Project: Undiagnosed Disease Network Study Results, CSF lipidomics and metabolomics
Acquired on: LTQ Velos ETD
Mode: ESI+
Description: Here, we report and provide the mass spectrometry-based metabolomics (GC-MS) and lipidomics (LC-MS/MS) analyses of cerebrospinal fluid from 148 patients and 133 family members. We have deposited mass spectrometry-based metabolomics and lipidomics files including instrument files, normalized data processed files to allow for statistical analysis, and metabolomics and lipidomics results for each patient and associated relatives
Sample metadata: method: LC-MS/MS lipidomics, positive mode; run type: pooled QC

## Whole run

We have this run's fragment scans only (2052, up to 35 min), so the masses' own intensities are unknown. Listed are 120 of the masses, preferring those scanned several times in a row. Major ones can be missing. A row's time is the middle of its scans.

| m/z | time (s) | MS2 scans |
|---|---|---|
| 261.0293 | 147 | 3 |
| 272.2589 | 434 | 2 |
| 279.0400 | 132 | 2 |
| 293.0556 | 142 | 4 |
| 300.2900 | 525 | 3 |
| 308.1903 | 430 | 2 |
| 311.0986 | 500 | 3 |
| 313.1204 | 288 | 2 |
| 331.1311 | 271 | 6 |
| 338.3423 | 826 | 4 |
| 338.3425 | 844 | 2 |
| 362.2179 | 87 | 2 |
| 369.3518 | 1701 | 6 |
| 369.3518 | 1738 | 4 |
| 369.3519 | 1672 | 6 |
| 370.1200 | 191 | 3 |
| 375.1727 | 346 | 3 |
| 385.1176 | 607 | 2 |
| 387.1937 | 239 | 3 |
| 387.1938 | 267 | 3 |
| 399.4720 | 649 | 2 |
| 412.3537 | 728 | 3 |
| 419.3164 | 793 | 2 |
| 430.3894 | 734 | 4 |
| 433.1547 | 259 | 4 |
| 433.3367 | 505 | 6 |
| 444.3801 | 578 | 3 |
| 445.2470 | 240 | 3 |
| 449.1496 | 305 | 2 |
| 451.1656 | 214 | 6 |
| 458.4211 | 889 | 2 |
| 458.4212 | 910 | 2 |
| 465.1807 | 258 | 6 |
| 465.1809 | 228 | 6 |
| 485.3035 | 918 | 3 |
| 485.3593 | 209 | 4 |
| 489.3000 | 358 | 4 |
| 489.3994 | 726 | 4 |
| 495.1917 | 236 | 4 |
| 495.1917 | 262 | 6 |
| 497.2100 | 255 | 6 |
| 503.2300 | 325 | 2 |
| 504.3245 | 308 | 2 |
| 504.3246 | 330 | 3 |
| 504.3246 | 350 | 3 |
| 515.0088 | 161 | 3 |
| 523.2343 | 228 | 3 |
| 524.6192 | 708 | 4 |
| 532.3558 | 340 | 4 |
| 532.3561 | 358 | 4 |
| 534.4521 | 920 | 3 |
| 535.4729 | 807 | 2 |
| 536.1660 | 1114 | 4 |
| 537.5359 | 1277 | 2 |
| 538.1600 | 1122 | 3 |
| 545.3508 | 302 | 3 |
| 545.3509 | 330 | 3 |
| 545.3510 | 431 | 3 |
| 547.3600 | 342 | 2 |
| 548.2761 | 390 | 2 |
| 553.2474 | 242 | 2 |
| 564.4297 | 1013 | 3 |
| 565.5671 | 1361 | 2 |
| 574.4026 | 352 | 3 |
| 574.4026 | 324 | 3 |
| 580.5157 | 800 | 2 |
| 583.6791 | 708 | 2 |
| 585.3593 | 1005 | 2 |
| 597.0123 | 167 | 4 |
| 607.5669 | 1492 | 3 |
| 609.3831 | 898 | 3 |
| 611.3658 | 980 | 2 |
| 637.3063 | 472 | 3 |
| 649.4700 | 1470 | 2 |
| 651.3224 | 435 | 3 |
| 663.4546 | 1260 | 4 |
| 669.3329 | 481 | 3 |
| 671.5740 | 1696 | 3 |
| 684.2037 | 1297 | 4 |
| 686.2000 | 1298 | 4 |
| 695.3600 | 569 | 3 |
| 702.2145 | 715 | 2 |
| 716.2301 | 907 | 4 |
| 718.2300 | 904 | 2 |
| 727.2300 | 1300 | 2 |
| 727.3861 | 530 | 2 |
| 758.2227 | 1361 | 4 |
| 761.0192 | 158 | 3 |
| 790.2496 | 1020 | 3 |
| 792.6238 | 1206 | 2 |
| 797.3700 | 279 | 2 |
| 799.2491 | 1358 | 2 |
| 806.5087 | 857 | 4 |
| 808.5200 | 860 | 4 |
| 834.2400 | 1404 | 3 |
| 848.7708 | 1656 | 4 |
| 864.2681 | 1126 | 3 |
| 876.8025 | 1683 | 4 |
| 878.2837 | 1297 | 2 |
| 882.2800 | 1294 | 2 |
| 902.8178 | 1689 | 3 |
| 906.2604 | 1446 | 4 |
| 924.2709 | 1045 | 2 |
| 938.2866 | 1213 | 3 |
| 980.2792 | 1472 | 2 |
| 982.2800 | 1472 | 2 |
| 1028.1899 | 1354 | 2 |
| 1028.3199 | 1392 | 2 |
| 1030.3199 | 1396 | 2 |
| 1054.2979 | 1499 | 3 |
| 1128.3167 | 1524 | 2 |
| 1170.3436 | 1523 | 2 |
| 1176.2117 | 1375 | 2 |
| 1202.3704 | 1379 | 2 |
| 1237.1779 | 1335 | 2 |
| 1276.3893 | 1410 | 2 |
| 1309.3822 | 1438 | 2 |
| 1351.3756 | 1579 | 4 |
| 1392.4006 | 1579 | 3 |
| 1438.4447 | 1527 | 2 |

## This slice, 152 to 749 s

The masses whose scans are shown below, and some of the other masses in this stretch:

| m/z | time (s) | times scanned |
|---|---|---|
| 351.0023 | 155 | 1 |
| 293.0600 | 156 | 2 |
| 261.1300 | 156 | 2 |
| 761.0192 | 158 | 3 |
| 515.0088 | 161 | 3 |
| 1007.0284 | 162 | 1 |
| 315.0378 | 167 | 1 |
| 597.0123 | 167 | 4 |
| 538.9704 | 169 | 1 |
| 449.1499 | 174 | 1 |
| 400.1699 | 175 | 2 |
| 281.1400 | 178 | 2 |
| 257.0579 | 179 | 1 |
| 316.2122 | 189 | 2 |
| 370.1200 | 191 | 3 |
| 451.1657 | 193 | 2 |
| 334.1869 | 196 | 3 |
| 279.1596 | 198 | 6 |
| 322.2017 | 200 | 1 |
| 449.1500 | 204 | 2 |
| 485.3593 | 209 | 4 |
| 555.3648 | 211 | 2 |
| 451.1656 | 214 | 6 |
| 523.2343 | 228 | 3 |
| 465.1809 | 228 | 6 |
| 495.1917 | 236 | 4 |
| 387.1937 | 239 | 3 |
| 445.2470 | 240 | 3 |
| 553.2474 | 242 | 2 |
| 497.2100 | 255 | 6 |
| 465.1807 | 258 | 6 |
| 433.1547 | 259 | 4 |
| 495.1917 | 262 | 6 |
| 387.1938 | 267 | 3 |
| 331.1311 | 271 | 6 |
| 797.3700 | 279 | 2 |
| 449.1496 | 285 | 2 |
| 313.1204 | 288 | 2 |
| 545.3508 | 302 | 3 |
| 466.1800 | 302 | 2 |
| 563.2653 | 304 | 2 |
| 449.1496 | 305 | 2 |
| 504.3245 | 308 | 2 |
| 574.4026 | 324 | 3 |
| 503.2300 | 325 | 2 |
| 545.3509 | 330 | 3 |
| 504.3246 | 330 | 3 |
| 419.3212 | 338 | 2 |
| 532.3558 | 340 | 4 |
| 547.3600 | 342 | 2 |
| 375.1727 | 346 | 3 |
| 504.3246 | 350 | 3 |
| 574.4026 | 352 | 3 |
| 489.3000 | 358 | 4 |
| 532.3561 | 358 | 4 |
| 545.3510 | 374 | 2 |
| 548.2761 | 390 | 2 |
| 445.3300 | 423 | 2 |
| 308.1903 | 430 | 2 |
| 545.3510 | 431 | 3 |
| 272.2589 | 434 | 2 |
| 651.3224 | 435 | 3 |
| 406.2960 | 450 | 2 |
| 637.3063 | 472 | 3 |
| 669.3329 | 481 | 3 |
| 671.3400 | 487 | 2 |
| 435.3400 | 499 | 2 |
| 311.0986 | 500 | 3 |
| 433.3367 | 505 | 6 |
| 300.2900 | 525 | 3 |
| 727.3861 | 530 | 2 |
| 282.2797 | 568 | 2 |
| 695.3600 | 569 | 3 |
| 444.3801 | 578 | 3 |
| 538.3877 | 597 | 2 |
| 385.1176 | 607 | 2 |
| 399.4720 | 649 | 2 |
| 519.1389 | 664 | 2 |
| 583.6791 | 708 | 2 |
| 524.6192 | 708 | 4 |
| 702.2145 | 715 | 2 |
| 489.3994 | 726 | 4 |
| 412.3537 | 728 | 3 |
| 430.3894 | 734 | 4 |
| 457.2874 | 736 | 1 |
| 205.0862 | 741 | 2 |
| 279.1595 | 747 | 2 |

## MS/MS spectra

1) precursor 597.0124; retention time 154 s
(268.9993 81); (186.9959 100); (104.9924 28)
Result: Probably not a sample metabolite as such: salt cluster ion, C14H21O14Na8+.

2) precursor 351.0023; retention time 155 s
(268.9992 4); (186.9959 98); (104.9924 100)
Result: Probably not a sample metabolite as such: salt cluster ion, C8H12O8Na5+.

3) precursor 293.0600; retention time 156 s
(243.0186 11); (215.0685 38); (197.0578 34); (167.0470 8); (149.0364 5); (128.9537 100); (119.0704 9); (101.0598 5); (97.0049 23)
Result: Fragments with one fitting formula: 101.0598 C5H9O2+.

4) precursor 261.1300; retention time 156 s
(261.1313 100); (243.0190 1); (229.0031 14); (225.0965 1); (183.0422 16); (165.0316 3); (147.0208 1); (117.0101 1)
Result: Best ion formula, uncertain: C10H22NaO6+. This ion alone may not settle the call.

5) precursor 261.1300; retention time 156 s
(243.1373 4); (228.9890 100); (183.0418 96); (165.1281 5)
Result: Best ion formula, uncertain: C10H22NaO6+. This ion alone may not settle the call. Some main peaks are unassigned, so the spectrum may be mixed.

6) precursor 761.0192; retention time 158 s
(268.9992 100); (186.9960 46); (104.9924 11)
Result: Probably not a sample metabolite as such: salt cluster ion, C18H27O18Na10+.

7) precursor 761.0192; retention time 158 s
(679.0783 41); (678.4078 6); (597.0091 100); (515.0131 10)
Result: Probably not a sample metabolite as such: salt cluster ion, C18H27O18Na10+. This scan alone may not settle the call.

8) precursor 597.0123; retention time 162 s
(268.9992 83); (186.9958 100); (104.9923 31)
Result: Probably not a sample metabolite as such: salt cluster ion, C14H21O14Na8+.

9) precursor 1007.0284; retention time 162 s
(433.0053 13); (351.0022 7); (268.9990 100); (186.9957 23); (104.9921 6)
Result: Probably not a sample metabolite as such: salt cluster ion, C24H36O24Na13+.

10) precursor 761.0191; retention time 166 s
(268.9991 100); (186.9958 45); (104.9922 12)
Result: Probably not a sample metabolite as such: salt cluster ion, C18H27O18Na10+.

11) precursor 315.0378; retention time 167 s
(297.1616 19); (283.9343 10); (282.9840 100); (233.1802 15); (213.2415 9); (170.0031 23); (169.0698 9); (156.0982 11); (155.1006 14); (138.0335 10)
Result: Best ion formula, uncertain: C7H18NaO8P2+. This scan alone may not settle the call.

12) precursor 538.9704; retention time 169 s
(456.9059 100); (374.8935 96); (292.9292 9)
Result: Likely inorganic or metal-containing ion. This scan alone may not settle the call.

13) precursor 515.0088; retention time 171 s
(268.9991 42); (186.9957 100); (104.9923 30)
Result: Tentative formulas, best first: C10H21NaO18PS+, score 0.09.

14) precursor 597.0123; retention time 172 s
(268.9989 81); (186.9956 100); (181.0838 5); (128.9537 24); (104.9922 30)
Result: Probably not a sample metabolite as such: salt cluster ion, C14H21O14Na8+.

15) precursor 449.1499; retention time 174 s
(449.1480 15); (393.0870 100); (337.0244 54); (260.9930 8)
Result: Precursor loses C4H8 to 393.0870. Tentative formulas, best first: C19H31O8P2+, score 0.12.

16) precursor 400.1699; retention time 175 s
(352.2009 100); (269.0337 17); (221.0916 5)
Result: Best ion formula, uncertain: C21H26N3O3S+.

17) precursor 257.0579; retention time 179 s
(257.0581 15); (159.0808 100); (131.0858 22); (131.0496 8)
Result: Precursor loses H3PO4 to 159.0808. Tentative formulas, best first: C11H14O5P+, score 0.50; C12H14ClO4+, score 0.38; C13H14KO3+, score 0.12. Top candidate: [M+H]+ of C11H13O5P. If C11H14O5P+: assigned ions: 159.0808 C11H11O+, 131.0858 C10H11+, 131.0496 C9H7O+.

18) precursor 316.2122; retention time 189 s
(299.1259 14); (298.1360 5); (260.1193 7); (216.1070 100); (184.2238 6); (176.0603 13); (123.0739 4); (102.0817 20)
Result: Composition C16H30NO5+; not identified further. This scan alone may not settle the call. Some main peaks are unassigned, so the spectrum may be mixed.

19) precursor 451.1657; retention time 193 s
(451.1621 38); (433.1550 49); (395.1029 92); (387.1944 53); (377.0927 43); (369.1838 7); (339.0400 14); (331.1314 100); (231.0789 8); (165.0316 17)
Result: Precursor loses H2O to 433.1550, C4H8 to 395.1029. Tentative formulas, best first: C19H33O8P2+, score 0.45.

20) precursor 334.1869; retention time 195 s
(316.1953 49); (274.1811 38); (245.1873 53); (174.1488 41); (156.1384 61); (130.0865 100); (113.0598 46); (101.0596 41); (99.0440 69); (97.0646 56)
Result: Best ion formula, uncertain: C15H28NO7+. This scan alone may not settle the call.
Assigned peaks:
  97.0646 = C6H9O+
  99.0440 = C5H7O2+
  101.0596 = C5H9O2+
  113.0598 = C6H9O2+
  156.1384 = C9H18NO+
  174.1488 = C9H20NO2+

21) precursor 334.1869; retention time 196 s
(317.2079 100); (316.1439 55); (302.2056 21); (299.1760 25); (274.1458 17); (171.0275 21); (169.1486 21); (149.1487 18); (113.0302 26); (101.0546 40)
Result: Best ion formula, uncertain: C15H28NO7+. This scan alone may not settle the call. Some main peaks are unassigned, so the spectrum may be mixed.

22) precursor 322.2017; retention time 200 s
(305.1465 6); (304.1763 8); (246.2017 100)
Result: Best ion formula, uncertain: C18H28NO4+. Some main peaks are unassigned, so the spectrum may be mixed.

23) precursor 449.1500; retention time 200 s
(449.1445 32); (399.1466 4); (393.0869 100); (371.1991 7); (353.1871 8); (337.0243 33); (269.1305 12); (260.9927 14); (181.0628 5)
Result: Precursor loses C4H8 to 393.0869. Tentative formulas, best first: C19H31O8P2+, score 0.18.

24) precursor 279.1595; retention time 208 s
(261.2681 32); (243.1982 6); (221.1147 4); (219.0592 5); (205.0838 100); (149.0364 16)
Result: Composition C16H23O4+; not identified further. This scan alone may not settle the call. Some main peaks are unassigned, so the spectrum may be mixed.

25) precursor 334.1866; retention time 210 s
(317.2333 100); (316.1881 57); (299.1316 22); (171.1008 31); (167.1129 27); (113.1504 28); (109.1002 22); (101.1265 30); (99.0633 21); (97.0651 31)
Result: Composition C15H28NO7+; not identified further. This scan alone may not settle the call. Some main peaks are unassigned, so the spectrum may be mixed.

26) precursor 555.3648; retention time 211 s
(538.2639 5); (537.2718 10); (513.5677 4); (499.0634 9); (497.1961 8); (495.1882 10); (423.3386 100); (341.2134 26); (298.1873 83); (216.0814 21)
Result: Tentative formulas, best first: C29H51N2O8+, score 0.11.

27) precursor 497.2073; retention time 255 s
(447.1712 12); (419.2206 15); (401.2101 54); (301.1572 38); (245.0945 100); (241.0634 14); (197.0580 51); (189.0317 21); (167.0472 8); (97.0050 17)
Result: Best ion formula, uncertain: C21H39O9P2+.
Assigned peaks:
  97.0050 = CH6O3P+
  167.0472 = C5H12O4P+
  189.0317 = C7H10O4P+
  197.0580 = C6H14O5P+
  241.0634 = C11H14O4P+
  245.0945 = C11H18O4P+
  301.1572 = C15H26O4P+
  401.2101 = C20H34O6P+ loss of CH5O3P
  447.1712 = C20H33O7P2+

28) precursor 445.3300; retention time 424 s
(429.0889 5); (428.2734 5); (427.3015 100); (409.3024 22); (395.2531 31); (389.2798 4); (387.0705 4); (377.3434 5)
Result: Composition C28H45O4+; not identified further. This scan alone may not settle the call. Some main peaks are unassigned, so the spectrum may be mixed.

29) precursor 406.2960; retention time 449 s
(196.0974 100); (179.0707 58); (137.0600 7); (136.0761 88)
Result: [M+H]+ of C24H39NO4; probably methyl 3-(4-hydroxyphenyl)-2-(tetradecanoylamino)propanoate, CCCCCCCCCCCCCC(=O)NC(Cc1ccc(O)cc1)C(=O)OC or a near isomer.
Assigned peaks:
  136.0761 = C8H10NO+
  137.0600 = C8H9O2+
  179.0707 = C10H11O3+
  196.0974 = C10H14NO3+

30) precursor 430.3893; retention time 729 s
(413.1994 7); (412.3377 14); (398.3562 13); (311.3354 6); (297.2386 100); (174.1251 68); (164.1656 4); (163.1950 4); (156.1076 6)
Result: Composition C25H52NO4+; not identified further. This scan alone may not settle the call.

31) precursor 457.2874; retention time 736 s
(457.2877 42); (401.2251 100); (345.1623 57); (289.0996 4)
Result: Ion C28H42O3P+, likely [M+H]+ of C28H41O3P; structure open.
Assigned peaks:
  289.0996 = C16H18O3P+
  345.1623 = C20H26O3P+
  401.2251 = C24H34O3P+ loss of C4H8
  457.2877 = precursor
Ranked candidates for C28H41O3P [M+H]+:
  CC(C)(C)c1cc(C(C)(C)C)c2op(O)oc3c(C(C)(C)C)cc(C(C)(C)C)cc3c2c1 0.27
  none of these 0.73

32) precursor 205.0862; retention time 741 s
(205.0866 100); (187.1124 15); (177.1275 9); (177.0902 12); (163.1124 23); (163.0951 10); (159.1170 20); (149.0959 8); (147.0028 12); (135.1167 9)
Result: Best ion formula, uncertain: C12H13O3+. This scan alone may not settle the call.

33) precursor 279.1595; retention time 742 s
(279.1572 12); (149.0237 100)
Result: [M+H]+ of C16H22O4; a weak lead is Dibutyl phthalate, CCCCOC(=O)c1ccccc1C(=O)OCCCC or something close to it. Likely class: Benzene and substituted derivatives.
Assigned peaks:
  149.0237 = C8H5O3+
  279.1572 = precursor
Ranked candidates for C16H22O4 [M+H]+:
  Dibutyl phthalate, CCCCOC(=O)c1ccccc1C(=O)OCCCC 0.34
  Octyl hydrogen phthalate, CCCCCCCCOC(=O)c1ccccc1C(=O)O 0.05
  Diisobutyl phthalate, CC(C)COC(=O)c1ccccc1C(=O)OCC(C)C 0.05
  none of these 0.56

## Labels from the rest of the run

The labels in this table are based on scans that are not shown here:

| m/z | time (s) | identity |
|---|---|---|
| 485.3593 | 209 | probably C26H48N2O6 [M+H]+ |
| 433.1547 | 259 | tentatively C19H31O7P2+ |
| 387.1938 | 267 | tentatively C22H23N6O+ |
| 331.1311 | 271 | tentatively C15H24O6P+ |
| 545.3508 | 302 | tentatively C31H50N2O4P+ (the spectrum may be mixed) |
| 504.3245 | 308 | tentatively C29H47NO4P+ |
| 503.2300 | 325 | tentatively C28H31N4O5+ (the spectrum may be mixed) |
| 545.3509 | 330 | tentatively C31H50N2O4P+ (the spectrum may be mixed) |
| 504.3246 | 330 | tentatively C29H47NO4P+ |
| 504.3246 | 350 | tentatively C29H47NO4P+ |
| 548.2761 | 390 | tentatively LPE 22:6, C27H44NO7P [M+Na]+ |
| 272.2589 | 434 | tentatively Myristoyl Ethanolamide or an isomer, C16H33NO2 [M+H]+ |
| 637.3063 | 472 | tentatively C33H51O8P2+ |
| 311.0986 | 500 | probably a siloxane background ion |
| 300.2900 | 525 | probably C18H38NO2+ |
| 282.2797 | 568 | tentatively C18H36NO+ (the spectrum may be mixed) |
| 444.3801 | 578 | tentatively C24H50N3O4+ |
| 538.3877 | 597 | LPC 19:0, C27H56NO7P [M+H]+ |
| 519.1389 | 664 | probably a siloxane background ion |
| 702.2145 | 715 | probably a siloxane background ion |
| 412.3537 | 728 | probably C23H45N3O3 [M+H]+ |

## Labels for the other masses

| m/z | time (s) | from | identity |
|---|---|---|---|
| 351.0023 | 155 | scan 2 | probably a salt cluster ion |
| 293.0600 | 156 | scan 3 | not assigned |
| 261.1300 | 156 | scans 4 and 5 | tentatively C10H22NaO6+ |
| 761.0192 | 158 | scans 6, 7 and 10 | probably a salt cluster ion |
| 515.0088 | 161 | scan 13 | not assigned |
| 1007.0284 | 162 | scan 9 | probably a salt cluster ion |
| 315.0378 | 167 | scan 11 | tentatively C7H18NaO8P2+ |
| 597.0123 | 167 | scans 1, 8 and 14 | probably a salt cluster ion |
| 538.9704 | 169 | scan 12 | probably an inorganic or metal-containing ion |
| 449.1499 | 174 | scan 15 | not assigned |
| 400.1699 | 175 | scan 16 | tentatively C21H26N3O3S+ |
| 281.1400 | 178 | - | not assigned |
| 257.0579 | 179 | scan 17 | not assigned |
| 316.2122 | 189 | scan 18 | probably C16H30NO5+ (the spectrum may be mixed) |
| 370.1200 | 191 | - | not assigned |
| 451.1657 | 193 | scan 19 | not assigned |
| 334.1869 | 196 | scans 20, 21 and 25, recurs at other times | tentatively C15H28NO7+ (perhaps background, or a peak's tail) |
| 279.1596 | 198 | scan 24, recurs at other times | probably C16H23O4+ (the spectrum may be mixed) (perhaps background, or a peak's tail) |
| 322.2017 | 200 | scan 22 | tentatively C18H28NO4+ (the spectrum may be mixed) |
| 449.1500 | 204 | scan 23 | not assigned |
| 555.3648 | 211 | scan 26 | not assigned |
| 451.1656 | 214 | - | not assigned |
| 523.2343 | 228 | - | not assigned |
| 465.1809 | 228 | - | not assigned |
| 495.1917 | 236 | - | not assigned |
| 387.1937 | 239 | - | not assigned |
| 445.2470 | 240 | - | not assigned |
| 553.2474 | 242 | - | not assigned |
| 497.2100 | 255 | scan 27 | tentatively C21H39O9P2+ |
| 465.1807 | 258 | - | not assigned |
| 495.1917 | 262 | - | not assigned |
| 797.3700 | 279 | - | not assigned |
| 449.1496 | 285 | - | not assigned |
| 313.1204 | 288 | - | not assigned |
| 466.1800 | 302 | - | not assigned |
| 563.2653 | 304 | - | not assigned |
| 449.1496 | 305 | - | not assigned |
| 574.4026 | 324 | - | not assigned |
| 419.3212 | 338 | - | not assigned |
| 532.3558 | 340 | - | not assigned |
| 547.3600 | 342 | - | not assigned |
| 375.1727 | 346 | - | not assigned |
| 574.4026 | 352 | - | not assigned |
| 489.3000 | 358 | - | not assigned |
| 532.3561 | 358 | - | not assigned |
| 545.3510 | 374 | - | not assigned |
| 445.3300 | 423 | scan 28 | probably C28H45O4+ (the spectrum may be mixed) |
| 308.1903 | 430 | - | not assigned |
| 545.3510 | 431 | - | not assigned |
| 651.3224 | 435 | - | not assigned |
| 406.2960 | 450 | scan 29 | likely methyl 3-(4-hydroxyphenyl)-2-(tetradecanoylamino)propanoate or an isomer, C24H39NO4 [M+H]+ |
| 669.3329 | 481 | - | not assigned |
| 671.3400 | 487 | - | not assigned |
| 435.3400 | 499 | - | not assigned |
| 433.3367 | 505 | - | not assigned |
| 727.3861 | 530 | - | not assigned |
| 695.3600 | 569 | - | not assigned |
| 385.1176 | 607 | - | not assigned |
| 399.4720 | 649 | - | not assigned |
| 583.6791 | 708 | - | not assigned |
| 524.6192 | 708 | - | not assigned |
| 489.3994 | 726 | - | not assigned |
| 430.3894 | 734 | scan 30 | probably C25H52NO4+ |
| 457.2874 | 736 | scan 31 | probably C28H41O3P [M+H]+ |
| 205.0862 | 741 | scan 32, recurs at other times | tentatively C12H13O3+ (perhaps background, or a peak's tail) |
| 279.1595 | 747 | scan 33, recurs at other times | tentatively Dibutyl phthalate or an isomer, C16H22O4 [M+H]+, usually a lab contaminant (perhaps background, or a peak's tail) |